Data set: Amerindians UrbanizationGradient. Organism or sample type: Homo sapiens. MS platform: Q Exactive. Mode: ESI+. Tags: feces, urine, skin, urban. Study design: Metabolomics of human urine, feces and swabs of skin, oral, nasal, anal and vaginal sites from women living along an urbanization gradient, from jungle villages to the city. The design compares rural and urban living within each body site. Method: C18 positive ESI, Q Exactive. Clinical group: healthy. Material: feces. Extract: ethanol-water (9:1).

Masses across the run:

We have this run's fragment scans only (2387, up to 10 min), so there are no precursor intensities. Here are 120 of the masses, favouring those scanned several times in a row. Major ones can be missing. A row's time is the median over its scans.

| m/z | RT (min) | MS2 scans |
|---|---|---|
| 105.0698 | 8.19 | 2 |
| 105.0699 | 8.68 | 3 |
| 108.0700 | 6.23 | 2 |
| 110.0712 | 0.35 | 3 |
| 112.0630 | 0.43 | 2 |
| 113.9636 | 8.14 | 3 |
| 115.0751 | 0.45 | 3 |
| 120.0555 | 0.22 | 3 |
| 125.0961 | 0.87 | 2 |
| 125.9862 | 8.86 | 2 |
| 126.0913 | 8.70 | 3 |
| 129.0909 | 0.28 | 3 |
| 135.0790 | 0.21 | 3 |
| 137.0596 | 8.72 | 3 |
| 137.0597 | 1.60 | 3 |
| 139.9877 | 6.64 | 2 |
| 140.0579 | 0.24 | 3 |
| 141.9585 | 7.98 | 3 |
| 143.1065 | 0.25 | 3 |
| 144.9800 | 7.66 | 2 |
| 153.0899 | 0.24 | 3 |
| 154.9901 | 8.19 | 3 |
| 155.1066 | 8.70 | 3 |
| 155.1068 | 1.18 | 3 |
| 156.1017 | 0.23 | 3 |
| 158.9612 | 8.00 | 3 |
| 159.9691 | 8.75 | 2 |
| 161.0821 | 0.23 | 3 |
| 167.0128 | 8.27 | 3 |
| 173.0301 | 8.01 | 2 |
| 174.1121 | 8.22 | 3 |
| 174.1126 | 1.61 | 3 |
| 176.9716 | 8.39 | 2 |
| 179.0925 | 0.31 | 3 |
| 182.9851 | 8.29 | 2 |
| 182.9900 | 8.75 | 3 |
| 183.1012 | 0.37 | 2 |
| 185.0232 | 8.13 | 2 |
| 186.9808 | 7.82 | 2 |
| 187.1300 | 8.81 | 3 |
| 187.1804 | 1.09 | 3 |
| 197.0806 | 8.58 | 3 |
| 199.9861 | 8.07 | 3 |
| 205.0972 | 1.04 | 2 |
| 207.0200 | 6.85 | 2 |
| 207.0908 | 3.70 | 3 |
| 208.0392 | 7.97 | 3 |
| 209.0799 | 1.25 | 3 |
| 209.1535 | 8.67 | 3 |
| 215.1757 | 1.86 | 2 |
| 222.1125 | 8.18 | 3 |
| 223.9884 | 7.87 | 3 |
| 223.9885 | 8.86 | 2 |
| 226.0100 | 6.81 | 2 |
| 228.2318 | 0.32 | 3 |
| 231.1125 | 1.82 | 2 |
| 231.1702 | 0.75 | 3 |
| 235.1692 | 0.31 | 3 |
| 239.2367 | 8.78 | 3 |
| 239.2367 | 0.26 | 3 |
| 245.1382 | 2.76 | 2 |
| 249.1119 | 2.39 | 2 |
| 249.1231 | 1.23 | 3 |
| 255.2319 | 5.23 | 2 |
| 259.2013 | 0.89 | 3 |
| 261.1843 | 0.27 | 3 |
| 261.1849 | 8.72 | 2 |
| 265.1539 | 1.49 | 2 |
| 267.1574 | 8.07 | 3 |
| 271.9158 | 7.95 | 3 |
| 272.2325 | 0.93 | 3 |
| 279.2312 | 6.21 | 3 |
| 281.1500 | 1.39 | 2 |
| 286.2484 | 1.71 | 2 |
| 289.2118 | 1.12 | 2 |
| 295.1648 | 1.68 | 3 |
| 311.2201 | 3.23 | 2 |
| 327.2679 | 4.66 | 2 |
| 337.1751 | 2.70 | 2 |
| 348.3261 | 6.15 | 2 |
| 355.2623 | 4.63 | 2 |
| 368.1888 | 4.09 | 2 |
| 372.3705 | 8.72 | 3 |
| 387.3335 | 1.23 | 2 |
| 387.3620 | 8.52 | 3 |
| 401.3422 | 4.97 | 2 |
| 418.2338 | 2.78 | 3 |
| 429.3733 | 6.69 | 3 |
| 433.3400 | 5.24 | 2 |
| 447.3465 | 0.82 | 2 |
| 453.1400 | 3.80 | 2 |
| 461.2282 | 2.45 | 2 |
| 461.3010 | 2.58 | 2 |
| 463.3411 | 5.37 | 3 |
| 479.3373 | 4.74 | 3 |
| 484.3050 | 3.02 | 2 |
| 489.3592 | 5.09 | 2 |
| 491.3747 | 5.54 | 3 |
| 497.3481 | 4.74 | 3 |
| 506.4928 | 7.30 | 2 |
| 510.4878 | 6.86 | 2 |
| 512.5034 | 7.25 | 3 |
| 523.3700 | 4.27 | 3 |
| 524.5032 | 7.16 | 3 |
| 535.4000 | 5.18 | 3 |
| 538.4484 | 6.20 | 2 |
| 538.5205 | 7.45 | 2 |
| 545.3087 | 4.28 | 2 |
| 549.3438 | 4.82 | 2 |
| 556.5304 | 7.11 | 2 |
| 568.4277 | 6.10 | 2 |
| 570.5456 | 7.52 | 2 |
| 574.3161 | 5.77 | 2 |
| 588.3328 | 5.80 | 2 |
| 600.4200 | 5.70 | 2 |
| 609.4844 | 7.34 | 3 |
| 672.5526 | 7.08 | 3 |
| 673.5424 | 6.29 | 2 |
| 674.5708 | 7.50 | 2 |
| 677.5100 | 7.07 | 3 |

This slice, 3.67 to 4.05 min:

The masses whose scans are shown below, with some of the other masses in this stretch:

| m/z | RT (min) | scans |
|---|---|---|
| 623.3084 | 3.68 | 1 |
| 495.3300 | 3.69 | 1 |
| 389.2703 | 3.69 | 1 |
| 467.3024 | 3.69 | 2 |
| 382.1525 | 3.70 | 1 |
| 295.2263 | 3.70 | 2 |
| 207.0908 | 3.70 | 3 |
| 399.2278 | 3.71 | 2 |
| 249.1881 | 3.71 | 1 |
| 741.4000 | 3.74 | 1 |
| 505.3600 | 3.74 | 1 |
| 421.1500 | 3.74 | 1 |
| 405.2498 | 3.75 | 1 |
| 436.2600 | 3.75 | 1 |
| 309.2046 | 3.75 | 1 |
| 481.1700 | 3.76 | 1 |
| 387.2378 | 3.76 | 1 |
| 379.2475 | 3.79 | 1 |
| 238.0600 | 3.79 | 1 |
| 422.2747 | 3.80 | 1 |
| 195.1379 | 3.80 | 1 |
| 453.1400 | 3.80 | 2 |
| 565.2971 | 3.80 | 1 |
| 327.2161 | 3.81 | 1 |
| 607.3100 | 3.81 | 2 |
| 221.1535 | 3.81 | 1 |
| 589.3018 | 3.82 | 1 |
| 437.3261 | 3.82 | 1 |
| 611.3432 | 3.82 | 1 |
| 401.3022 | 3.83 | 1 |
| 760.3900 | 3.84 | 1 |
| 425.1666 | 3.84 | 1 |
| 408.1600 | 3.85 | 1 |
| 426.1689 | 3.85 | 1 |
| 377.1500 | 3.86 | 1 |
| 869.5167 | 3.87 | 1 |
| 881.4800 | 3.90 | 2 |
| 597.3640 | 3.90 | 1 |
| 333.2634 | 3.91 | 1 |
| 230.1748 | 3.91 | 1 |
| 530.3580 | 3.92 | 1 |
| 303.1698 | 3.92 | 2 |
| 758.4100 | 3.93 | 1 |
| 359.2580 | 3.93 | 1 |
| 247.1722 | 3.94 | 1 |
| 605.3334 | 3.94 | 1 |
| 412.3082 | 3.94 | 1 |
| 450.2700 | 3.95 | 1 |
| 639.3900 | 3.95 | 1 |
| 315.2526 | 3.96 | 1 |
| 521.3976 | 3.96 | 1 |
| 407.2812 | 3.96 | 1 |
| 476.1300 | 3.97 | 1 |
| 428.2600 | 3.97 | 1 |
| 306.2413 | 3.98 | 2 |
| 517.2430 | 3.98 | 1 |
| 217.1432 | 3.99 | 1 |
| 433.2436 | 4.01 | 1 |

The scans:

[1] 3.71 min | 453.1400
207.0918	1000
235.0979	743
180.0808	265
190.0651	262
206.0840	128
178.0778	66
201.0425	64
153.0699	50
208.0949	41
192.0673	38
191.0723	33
Composition C22H22ClN6O3+; not identified further.
Peak formulas, by exact mass: 235.0979: C14H11N4+; 207.0918: C14H11N2+; 206.0840: C14H10N2+•; 201.0425: C8H10ClN2O2+; 190.0651: C14H8N+; 180.0808: C13H10N+; 153.0699: C12H9+

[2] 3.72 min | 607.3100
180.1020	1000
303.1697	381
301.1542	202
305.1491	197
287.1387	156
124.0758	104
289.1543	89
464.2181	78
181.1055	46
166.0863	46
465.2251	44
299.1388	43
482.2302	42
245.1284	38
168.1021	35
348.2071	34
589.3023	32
Best ion formula, uncertain: C33H43N4O7+.
Peak formulas, by exact mass: 465.2251: C28H33O6+; 464.2181: C26H30N3O5+; 305.1491: C16H21N2O4+; 303.1697: C17H23N2O3+; 301.1542: C17H21N2O3+; 299.1388: C17H19N2O3+; 289.1543: C16H21N2O3+; 287.1387: C16H19N2O3+; 180.1020: C10H14NO2+; 166.0863: C9H12NO2+; 124.0758: C7H10NO+

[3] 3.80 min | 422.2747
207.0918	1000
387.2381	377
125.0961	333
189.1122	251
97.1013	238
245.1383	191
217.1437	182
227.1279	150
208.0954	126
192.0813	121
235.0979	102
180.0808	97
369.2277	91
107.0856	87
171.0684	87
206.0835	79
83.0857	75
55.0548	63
Composition C20H40NO8+; not identified further.
Peak formulas, by exact mass: 387.2381: C20H35O7+ (H2O + NH3 lost); 369.2277: C20H33O6+ (2 H2O + NH3 lost); 245.1383: C12H21O5+; 227.1279: C12H19O4+; 217.1437: C11H21O4+; 192.0813: C14H10N+; 189.1122: C9H17O4+; 180.0808: C13H10N+; 125.0961: C8H13O+; 107.0856: C8H11+; 97.1013: C7H13+; 83.0857: C6H11+; 55.0548: C4H7+

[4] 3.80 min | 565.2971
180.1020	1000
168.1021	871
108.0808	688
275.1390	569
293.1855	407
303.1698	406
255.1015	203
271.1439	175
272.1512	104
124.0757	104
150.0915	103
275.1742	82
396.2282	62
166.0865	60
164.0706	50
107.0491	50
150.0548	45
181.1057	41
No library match. Formula candidates: C25H45N2O12+ 0.09. By mass alone: 108.0808 C7H10N+.

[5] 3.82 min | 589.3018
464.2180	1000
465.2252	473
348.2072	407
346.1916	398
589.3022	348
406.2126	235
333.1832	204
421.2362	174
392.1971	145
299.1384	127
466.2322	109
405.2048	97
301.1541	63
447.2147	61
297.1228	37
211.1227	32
Ion C33H41N4O6+, likely [M+H]+ of C33H40N4O6; structure open.
Candidates for C33H40N4O6 [M+H]+, with the chance of each: CC=C1C(=CC2=NC(=Cc3[nH]c(CC4NC(=O)C(CC)=C4C)c(C)c3CCC(=O)O)C(CCC(=O)O)=C2C)NC(=O)C1C (in silico), p=0.10; other, p=0.90
Peak formulas, by exact mass: 589.3022: C33H41N4O6+ precursor; 466.2322: C26H32N3O5+; 465.2252: C28H33O6+; 464.2180: C26H30N3O5+; 447.2147: C28H31O5+; 406.2126: C24H28N3O3+; 392.1971: C23H26N3O3+; 348.2072: C22H26N3O+; 346.1916: C22H24N3O+; 301.1541: C17H21N2O3+; 299.1384: C17H19N2O3+

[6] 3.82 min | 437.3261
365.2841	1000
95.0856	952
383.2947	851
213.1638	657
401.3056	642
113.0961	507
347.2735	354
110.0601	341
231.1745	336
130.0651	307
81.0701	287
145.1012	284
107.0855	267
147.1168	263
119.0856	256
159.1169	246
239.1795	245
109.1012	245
Ion C26H45O5+, likely [M+H]+ of C26H44O5; structure open. Class: Steroids and steroid derivatives.
Peak formulas, by exact mass: 401.3056: C26H41O3+ (2 H2O lost); 383.2947: C26H39O2+ (3 H2O lost); 365.2841: C26H37O+; 347.2735: C26H35+; 239.1795: C18H23+; 231.1745: C16H23O+; 213.1638: C16H21+; 159.1169: C12H15+; 147.1168: C11H15+; 145.1012: C11H13+; 119.0856: C9H11+; 113.0961: C7H13O+; 109.1012: C8H13+; 107.0855: C8H11+; 95.0856: C7H11+; 81.0701: C6H9+

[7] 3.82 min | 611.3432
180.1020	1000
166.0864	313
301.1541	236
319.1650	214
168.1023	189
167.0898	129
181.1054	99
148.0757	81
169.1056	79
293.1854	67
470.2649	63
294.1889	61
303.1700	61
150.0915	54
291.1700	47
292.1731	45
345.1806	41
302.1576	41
Ion C33H47N4O7+, likely [M+H]+ of C33H46N4O7; structure open. A better scan would help confirm this.
Peak formulas, by exact mass: 470.2649: C26H36N3O5+; 345.1806: C19H25N2O4+; 319.1650: C17H23N2O4+; 303.1700: C17H23N2O3+; 301.1541: C17H21N2O3+; 293.1854: C16H25N2O3+; 291.1700: C16H23N2O3+; 180.1020: C10H14NO2+; 168.1023: C9H14NO2+; 166.0864: C9H12NO2+; 150.0915: C9H12NO+; 148.0757: C9H10NO+

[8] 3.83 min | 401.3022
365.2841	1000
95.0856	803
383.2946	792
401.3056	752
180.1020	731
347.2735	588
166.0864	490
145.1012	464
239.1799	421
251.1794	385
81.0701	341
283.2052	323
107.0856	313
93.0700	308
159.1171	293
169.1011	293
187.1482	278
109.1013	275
Appears at about the same time as scan 6, and together they fit one molecule, C26H44O5, as [M+H]+ there and [M+H-2H2O]+ here. That would make the ion C26H41O3+.
Peak formulas, by exact mass: 401.3056: C26H41O3+ precursor; 383.2946: C26H39O2+ (H2O lost); 365.2841: C26H37O+ (2 H2O lost); 347.2735: C26H35+ (3 H2O lost); 283.2052: C20H27O+; 239.1799: C18H23+; 187.1482: C14H19+; 169.1011: C13H13+; 159.1171: C12H15+; 145.1012: C11H13+; 109.1013: C8H13+; 107.0856: C8H11+; 95.0856: C7H11+; 93.0700: C7H9+; 81.0701: C6H9+

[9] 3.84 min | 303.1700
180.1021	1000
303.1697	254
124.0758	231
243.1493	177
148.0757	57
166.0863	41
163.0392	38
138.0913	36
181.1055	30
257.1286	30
Composition C17H23N2O3+; not identified further. May be an in-source fragment.
Peak formulas, by exact mass: 303.1697: C17H23N2O3+ precursor; 243.1493: C15H19N2O+ (C2H4O2 lost); 180.1021: C10H14NO2+; 166.0863: C9H12NO2+; 148.0757: C9H10NO+; 124.0758: C7H10NO+

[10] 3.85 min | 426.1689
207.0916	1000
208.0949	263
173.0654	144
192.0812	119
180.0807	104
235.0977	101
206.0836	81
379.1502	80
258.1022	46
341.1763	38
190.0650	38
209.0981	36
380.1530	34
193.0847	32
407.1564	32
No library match. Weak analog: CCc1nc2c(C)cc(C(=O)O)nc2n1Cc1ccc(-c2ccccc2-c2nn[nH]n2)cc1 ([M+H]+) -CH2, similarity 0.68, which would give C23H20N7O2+. No formula scored well.

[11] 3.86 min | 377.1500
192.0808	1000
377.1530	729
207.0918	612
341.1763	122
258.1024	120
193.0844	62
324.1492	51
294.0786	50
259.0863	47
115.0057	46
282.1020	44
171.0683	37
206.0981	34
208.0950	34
Best ion formula, uncertain: C22H22ClN4+.
Peak formulas, by exact mass: 377.1530: C22H22ClN4+ precursor; 341.1763: C22H21N4+ (HCl lost); 294.0786: C17H13ClN3+ (C5H9N lost); 258.1024: C17H12N3+; 207.0918: C14H11N2+; 192.0808: C14H10N+; 115.0057: C4H4ClN2+

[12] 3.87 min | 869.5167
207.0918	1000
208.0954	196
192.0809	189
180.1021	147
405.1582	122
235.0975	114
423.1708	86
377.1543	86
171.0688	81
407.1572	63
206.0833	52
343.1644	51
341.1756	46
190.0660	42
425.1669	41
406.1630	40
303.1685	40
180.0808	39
Best ion formula, uncertain: C46H74N2NaO12+. This ion alone may not settle the call.
Peak formulas, by exact mass: 341.1756: C21H25O4+; 235.0975: C13H15O4+; 207.0918: C14H11N2+; 192.0809: C14H10N+; 190.0660: C14H8N+; 180.1021: C10H14NO2+

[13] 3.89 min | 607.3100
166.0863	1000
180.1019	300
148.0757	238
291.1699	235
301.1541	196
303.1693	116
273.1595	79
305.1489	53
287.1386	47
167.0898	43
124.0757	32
Composition C33H43N4O7+; not identified further.
Peak formulas, by exact mass: 305.1489: C16H21N2O4+; 303.1693: C17H23N2O3+; 301.1541: C17H21N2O3+; 291.1699: C16H23N2O3+; 287.1386: C16H19N2O3+; 273.1595: C16H21N2O2+; 180.1019: C10H14NO2+; 166.0863: C9H12NO2+; 148.0757: C9H10NO+

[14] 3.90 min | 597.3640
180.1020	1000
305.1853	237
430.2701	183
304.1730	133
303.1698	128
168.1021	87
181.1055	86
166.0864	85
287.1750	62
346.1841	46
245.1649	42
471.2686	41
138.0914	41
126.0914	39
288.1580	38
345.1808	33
[M+H]+ of C33H48N4O6; best candidate, uncertain: Stercobilinogen, CCC1C(=O)NC(Cc2[nH]c(Cc3[nH]c(CC4NC(=O)C(C)C4CC)c(C)c3CCC(=O)O)c(CCC(=O)O)c2C)C1C. Class: Tetrapyrroles and derivatives.
Candidates for C33H48N4O6 [M+H]+, with the chance of each: Stercobilinogen, CCC1C(=O)NC(Cc2[nH]c(Cc3[nH]c(CC4NC(=O)C(C)C4CC)c(C)c3CCC(=O)O)c(CCC(=O)O)c2C)C1C, p=0.59; other, p=0.41
Peak formulas, by exact mass: 430.2701: C24H36N3O4+; 305.1853: C17H25N2O3+; 303.1698: C17H23N2O3+; 287.1750: C17H23N2O2+; 245.1649: C15H21N2O+; 180.1020: C10H14NO2+; 168.1021: C9H14NO2+; 166.0864: C9H12NO2+; 138.0914: C8H12NO+

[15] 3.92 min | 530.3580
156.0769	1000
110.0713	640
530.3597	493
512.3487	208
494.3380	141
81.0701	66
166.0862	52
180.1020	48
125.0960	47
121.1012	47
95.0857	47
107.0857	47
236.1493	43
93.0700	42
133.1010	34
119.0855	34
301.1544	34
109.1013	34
[M+H]+ of C30H47N3O5; a weak lead is His-CDCA, CC(CCC(=O)NC(Cc1cnc[nH]1)C(=O)O)C1CCC2C3C(O)CC4CC(O)CCC4(C)C3CCC12C or something close to it.
Peak formulas, by exact mass: 530.3597: C30H48N3O5+ precursor; 512.3487: C30H46N3O4+ (H2O lost); 494.3380: C30H44N3O3+ (2 H2O lost); 236.1493: C10H22NO5+; 180.1020: C10H14NO2+; 166.0862: C9H12NO2+; 156.0769: C6H10N3O2+; 125.0960: C8H13O+; 110.0713: C5H8N3+; 107.0857: C8H11+; 95.0857: C7H11+; 93.0700: C7H9+; 81.0701: C6H9+

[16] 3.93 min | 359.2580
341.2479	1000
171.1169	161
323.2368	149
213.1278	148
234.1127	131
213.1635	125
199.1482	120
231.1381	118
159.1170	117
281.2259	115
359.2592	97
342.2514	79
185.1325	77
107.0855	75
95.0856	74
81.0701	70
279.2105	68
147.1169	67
Composition C23H35O3+; not identified further. Class: Steroids and steroid derivatives.
Peak formulas, by exact mass: 359.2592: C23H35O3+ precursor; 341.2479: C23H33O2+ (H2O lost); 323.2368: C23H31O+ (2 H2O lost); 281.2259: C21H29+ (C2H6O3 lost); 279.2105: C21H27+; 231.1381: C15H19O2+; 213.1635: C16H21+; 213.1278: C15H17O+; 199.1482: C15H19+; 185.1325: C14H17+; 171.1169: C13H15+; 159.1170: C12H15+; 147.1169: C11H15+; 107.0855: C8H11+; 95.0856: C7H11+; 81.0701: C6H9+

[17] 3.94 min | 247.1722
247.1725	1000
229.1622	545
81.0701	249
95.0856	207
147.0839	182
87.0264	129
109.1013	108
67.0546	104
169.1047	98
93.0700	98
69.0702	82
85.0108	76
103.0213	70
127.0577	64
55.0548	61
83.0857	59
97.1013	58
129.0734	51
Formula C13H26O2S ([M+H]+), rings plus double bonds: 1. No structure assigned.
Peak formulas, by exact mass: 247.1725: C13H27O2S+ precursor; 229.1622: C13H25OS+ (H2O lost); 169.1047: C10H17S+; 147.0839: C7H15OS+; 129.0734: C7H13S+; 127.0577: C7H11S+; 109.1013: C8H13+; 103.0213: C4H7OS+; 97.1013: C7H13+; 95.0856: C7H11+; 93.0700: C7H9+; 87.0264: C4H7S+; 85.0108: C4H5S+; 83.0857: C6H11+; 81.0701: C6H9+; 69.0702: C5H9+; 67.0546: C5H7+; 55.0548: C4H7+

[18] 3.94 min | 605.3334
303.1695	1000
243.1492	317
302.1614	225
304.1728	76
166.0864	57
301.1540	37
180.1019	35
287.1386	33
Ion C34H45N4O6+, likely [2M+H]+ of C17H22N2O3; structure open. This ion alone may not settle the call.
Peak formulas, by exact mass: 303.1695: C17H23N2O3+; 302.1614: C14H24NO6+; 243.1492: C15H19N2O+; 166.0864: C9H12NO2+

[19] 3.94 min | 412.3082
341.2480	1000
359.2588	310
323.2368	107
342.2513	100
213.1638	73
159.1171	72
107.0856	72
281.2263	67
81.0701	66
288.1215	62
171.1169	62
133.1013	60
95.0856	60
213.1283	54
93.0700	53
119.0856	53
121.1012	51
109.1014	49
[M+NH4]+ of C23H38O5; a weak lead is Norcholic acid, CC(CC(=O)O)C1CCC2C3C(O)CC4CC(O)CCC4(C)C3CC(O)C12C or something close to it. A better scan would help confirm this.
Candidates for C23H38O5 [M+NH4]+, with the chance of each: Norcholic acid, CC(CC(=O)O)C1CCC2C3C(O)CC4CC(O)CCC4(C)C3CC(O)C12C, p=0.34; CC(CCC(=O)O)C1CCC2C1C(O)CC1C2C(O)CC2CC(O)CCC21C, p=0.05; CC(CCC(=O)O)C1CCC2C3C(O)CC4CC(O)CCC4C3CC(O)C12C, p=0.03; Noravicholic acid, CC(CC(=O)O)C1C(O)CC2C3C(O)CC4CC(O)CCC4(C)C3CCC21C, p=0.03; other, p=0.55
Peak formulas, by exact mass: 359.2588: C23H35O3+ (2 H2O + NH3 lost); 341.2480: C23H33O2+; 323.2368: C23H31O+; 281.2263: C21H29+; 213.1638: C16H21+; 213.1283: C15H17O+; 171.1169: C13H15+; 159.1171: C12H15+; 133.1013: C10H13+; 119.0856: C9H11+; 109.1014: C8H13+; 107.0856: C8H11+; 95.0856: C7H11+; 93.0700: C7H9+; 81.0701: C6H9+

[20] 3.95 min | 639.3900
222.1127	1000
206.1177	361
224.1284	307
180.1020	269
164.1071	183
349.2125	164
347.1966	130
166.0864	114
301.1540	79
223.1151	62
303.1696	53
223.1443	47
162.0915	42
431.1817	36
Best ion formula, uncertain: C39H51N4O4+.
Candidates for C39H50N4O4 [M+H]+, with the chance of each: COc1ccc(C2CCC(CN(C(=O)C3CCC(NC(=O)C4CC(=O)C4)CC3)c3cccc(-c4cnn(C(C)C)c4)c3)CC2)cc1C, p=0.15; COc1ccc(C2CCC(CN(C(=O)C3CCC(NC(=O)CCC(C)=O)CC3)c3cccc(-c4cnn(C5CC5)c4)c3)CC2)cc1C, p=0.06; other, p=0.79
Peak formulas, by exact mass: 349.2125: C19H29N2O4+; 347.1966: C19H27N2O4+; 303.1696: C17H23N2O3+; 301.1540: C17H21N2O3+; 224.1284: C12H18NO3+; 223.1443: C12H19N2O2+; 222.1127: C12H16NO3+; 206.1177: C12H16NO2+; 180.1020: C10H14NO2+; 166.0864: C9H12NO2+; 164.1071: C10H14NO+; 162.0915: C10H12NO+

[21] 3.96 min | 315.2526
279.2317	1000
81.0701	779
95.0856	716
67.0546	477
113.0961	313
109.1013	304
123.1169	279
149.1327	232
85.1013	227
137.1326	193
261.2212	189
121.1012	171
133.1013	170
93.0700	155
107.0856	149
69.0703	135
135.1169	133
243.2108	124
Ion C18H35O4+, likely [M+H]+ of C18H34O4; structure open.
Peak formulas, by exact mass: 279.2317: C18H31O2+ (2 H2O lost); 261.2212: C18H29O+ (3 H2O lost); 243.2108: C18H27+; 149.1327: C11H17+; 137.1326: C10H17+; 135.1169: C10H15+; 133.1013: C10H13+; 123.1169: C9H15+; 113.0961: C7H13O+; 109.1013: C8H13+; 107.0856: C8H11+; 95.0856: C7H11+; 93.0700: C7H9+; 85.1013: C6H13+; 81.0701: C6H9+; 69.0703: C5H9+; 67.0546: C5H7+

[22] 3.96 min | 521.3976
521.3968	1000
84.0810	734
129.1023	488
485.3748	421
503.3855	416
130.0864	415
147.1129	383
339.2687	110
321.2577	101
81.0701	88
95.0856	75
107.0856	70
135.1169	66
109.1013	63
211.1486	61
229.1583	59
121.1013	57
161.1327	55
Ion C30H53N2O5+, likely [M+H]+ of C30H52N2O5; structure open.
Peak formulas, by exact mass: 521.3968: C30H53N2O5+ precursor; 503.3855: C30H51N2O4+ (H2O lost); 485.3748: C30H49N2O3+ (2 H2O lost); 229.1583: C16H21O+; 211.1486: C16H19+; 161.1327: C12H17+; 147.1129: C6H15N2O2+; 135.1169: C10H15+; 130.0864: C6H12NO2+; 129.1023: C6H13N2O+; 109.1013: C8H13+; 107.0856: C8H11+; 95.0856: C7H11+; 84.0810: C5H10N+; 81.0701: C6H9+

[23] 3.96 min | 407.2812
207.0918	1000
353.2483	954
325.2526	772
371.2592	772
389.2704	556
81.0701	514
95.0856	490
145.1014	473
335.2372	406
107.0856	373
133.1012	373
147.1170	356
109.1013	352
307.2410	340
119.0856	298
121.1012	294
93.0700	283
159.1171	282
Ion C24H39O5+, likely [M+H]+ of C24H38O5; structure open. Class: Steroids and steroid derivatives.
Candidates for C24H38O5 [M+H]+, with the chance of each: 3-alpha-7-beta-12-keto, CC(CCC(=O)O)C1CCC2C3C(O)CC4CC(O)CCC4(C)C3CC(=O)C12C, p=0.14; CC(CCC(=O)O)C1CCC2C3CCC4CC(O)CCC4(C)C3C(O)C(=O)C12C, p=0.11; 3alpha,9alpha-Dihydroxy-11-oxo-5beta-cholan-24-oic Acid, CC(CCC(=O)O)C1CCC2C3CCC4CC(O)CCC4(C)C3(O)C(=O)CC12C, p=0.05; CC(CCC(=O)O)C1CC(=O)C2C3CCC4CC(O)CCC4(C)C3CC(O)C12C, p=0.03; other, p=0.67
Peak formulas, by exact mass: 389.2704: C24H37O4+ (H2O lost); 371.2592: C24H35O3+ (2 H2O lost); 353.2483: C24H33O2+ (3 H2O lost); 335.2372: C24H31O+; 325.2526: C23H33O+; 307.2410: C23H31+; 159.1171: C12H15+; 147.1170: C11H15+; 145.1014: C11H13+; 133.1012: C10H13+; 119.0856: C9H11+; 109.1013: C8H13+; 107.0856: C8H11+; 95.0856: C7H11+; 93.0700: C7H9+; 81.0701: C6H9+

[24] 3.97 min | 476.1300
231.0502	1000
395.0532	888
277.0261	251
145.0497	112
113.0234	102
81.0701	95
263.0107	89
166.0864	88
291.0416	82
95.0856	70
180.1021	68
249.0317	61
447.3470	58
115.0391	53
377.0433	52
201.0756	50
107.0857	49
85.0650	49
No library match. No formula scored well. By mass alone: 115.0391 C5H7O3+, 113.0234 C5H5O3+, 95.0856 C7H11+, 81.0701 C6H9+.

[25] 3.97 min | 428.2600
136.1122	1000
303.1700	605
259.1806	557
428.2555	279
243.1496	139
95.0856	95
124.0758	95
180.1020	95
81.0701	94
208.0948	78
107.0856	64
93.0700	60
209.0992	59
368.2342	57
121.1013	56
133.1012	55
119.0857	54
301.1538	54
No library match. No formula scored well. By mass alone: 136.1122 C9H14N+, 133.1012 C10H13+, 119.0857 C9H11+, 107.0856 C8H11+, 95.0856 C7H11+, 93.0700 C7H9+, 81.0701 C6H9+.

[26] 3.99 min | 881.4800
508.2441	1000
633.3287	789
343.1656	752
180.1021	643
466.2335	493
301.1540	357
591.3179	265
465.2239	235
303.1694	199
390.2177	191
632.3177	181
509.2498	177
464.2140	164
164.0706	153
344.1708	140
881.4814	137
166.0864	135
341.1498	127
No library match. No formula scored well.

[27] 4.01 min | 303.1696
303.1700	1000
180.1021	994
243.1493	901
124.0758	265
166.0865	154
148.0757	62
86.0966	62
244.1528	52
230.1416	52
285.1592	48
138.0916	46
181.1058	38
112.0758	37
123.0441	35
Appears at about the same time as scan 18, and together they fit one molecule, C17H22N2O3, as [2M+H]+ there and [M+H]+ here. So this ion is probably C17H23N2O3+.
Peak formulas, by exact mass: 303.1700: C17H23N2O3+ precursor; 285.1592: C17H21N2O2+ (H2O lost); 243.1493: C15H19N2O+ (C2H4O2 lost); 180.1021: C10H14NO2+; 166.0865: C9H12NO2+; 148.0757: C9H10NO+; 138.0916: C8H12NO+; 124.0758: C7H10NO+; 86.0966: C5H12N+

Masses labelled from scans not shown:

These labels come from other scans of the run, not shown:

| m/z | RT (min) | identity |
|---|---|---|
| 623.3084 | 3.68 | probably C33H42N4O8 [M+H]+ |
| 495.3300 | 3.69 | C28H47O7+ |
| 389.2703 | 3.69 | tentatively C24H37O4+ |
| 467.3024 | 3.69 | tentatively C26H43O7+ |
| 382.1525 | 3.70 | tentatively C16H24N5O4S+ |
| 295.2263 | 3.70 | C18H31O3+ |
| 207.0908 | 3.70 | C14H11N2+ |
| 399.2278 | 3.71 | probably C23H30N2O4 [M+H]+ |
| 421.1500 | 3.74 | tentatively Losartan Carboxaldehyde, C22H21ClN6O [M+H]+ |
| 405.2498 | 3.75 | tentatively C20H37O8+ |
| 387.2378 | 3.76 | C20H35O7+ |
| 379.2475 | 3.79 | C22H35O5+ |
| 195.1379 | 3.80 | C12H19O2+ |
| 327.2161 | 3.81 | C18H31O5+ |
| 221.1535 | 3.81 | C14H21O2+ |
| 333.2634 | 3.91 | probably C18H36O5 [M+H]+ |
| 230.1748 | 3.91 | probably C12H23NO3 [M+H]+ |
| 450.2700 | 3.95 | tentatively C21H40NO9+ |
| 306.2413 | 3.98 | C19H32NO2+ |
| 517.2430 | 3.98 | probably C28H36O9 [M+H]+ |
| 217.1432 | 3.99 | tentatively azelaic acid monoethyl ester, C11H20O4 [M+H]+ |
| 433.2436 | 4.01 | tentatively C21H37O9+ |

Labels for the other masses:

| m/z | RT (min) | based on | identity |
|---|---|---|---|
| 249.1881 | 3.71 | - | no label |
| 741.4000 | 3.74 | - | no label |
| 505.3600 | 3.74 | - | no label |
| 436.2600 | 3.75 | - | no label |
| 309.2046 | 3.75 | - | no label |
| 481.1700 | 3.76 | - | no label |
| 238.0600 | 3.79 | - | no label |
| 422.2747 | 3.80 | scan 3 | C20H40NO8+ |
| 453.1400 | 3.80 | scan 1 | C22H22ClN6O3+ |
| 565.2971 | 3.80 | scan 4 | no label |
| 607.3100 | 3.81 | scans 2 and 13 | tentatively C33H43N4O7+ |
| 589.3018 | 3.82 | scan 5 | probably C33H40N4O6 [M+H]+ |
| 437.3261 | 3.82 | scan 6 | probably C26H44O5 [M+H]+ |
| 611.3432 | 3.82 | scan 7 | probably C33H46N4O7 [M+H]+ |
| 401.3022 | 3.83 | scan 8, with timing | probably [M+H-2H2O]+ of the molecule that gives 437.3261 (C26H44O5) |
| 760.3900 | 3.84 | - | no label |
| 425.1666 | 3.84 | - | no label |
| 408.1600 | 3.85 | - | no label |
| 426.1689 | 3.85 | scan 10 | no label |
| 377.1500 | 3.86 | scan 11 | tentatively C22H22ClN4+ |
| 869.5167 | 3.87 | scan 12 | tentatively C46H74N2NaO12+ |
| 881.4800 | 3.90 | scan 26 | no label |
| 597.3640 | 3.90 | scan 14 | tentatively Stercobilinogen, C33H48N4O6 [M+H]+ |
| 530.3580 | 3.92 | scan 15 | tentatively His-CDCA or an isomer, C30H47N3O5 [M+H]+ |
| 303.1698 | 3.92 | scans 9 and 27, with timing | probably [M+H]+ of the molecule that gives 605.3334 (C17H22N2O3) |
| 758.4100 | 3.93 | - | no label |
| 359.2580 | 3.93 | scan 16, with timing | probably [M+H-2H2O]+ of the molecule that gives 412.3082 (tentatively Norcholic acid or an isomer) |
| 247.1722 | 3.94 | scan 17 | probably C13H26O2S [M+H]+ |
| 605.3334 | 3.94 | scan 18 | probably C17H22N2O3 [2M+H]+ |
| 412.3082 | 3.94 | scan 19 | tentatively Norcholic acid or an isomer, C23H38O5 [M+NH4]+ |
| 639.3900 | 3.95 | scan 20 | tentatively C39H51N4O4+ |
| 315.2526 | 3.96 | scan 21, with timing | probably [M+H-H2O]+ of the molecule that gives 333.2634 (C18H36O5) |
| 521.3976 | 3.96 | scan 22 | probably C30H52N2O5 [M+H]+ |
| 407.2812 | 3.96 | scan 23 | probably C24H38O5 [M+H]+ |
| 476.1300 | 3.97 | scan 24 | no label |
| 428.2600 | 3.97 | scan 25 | no label |

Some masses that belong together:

- At 3.82 min, 2 masses probably come from one molecule, C26H44O5: 437.3261 [M+H]+ and 401.3022 [M+H-2H2O]+.
- At 3.91 min, 2 masses probably come from one molecule, C18H36O5: 333.2634 [M+H]+ and 315.2526 [M+H-H2O]+.
- At 3.94 min, 2 masses probably come from one molecule, C17H22N2O3: 605.3334 [2M+H]+ and 303.1698 [M+H]+.
- At 3.94 min, 2 masses probably come from one molecule, tentatively Norcholic acid or an isomer (C23H38O5): 412.3082 [M+NH4]+ and 359.2580 [M+H-2H2O]+.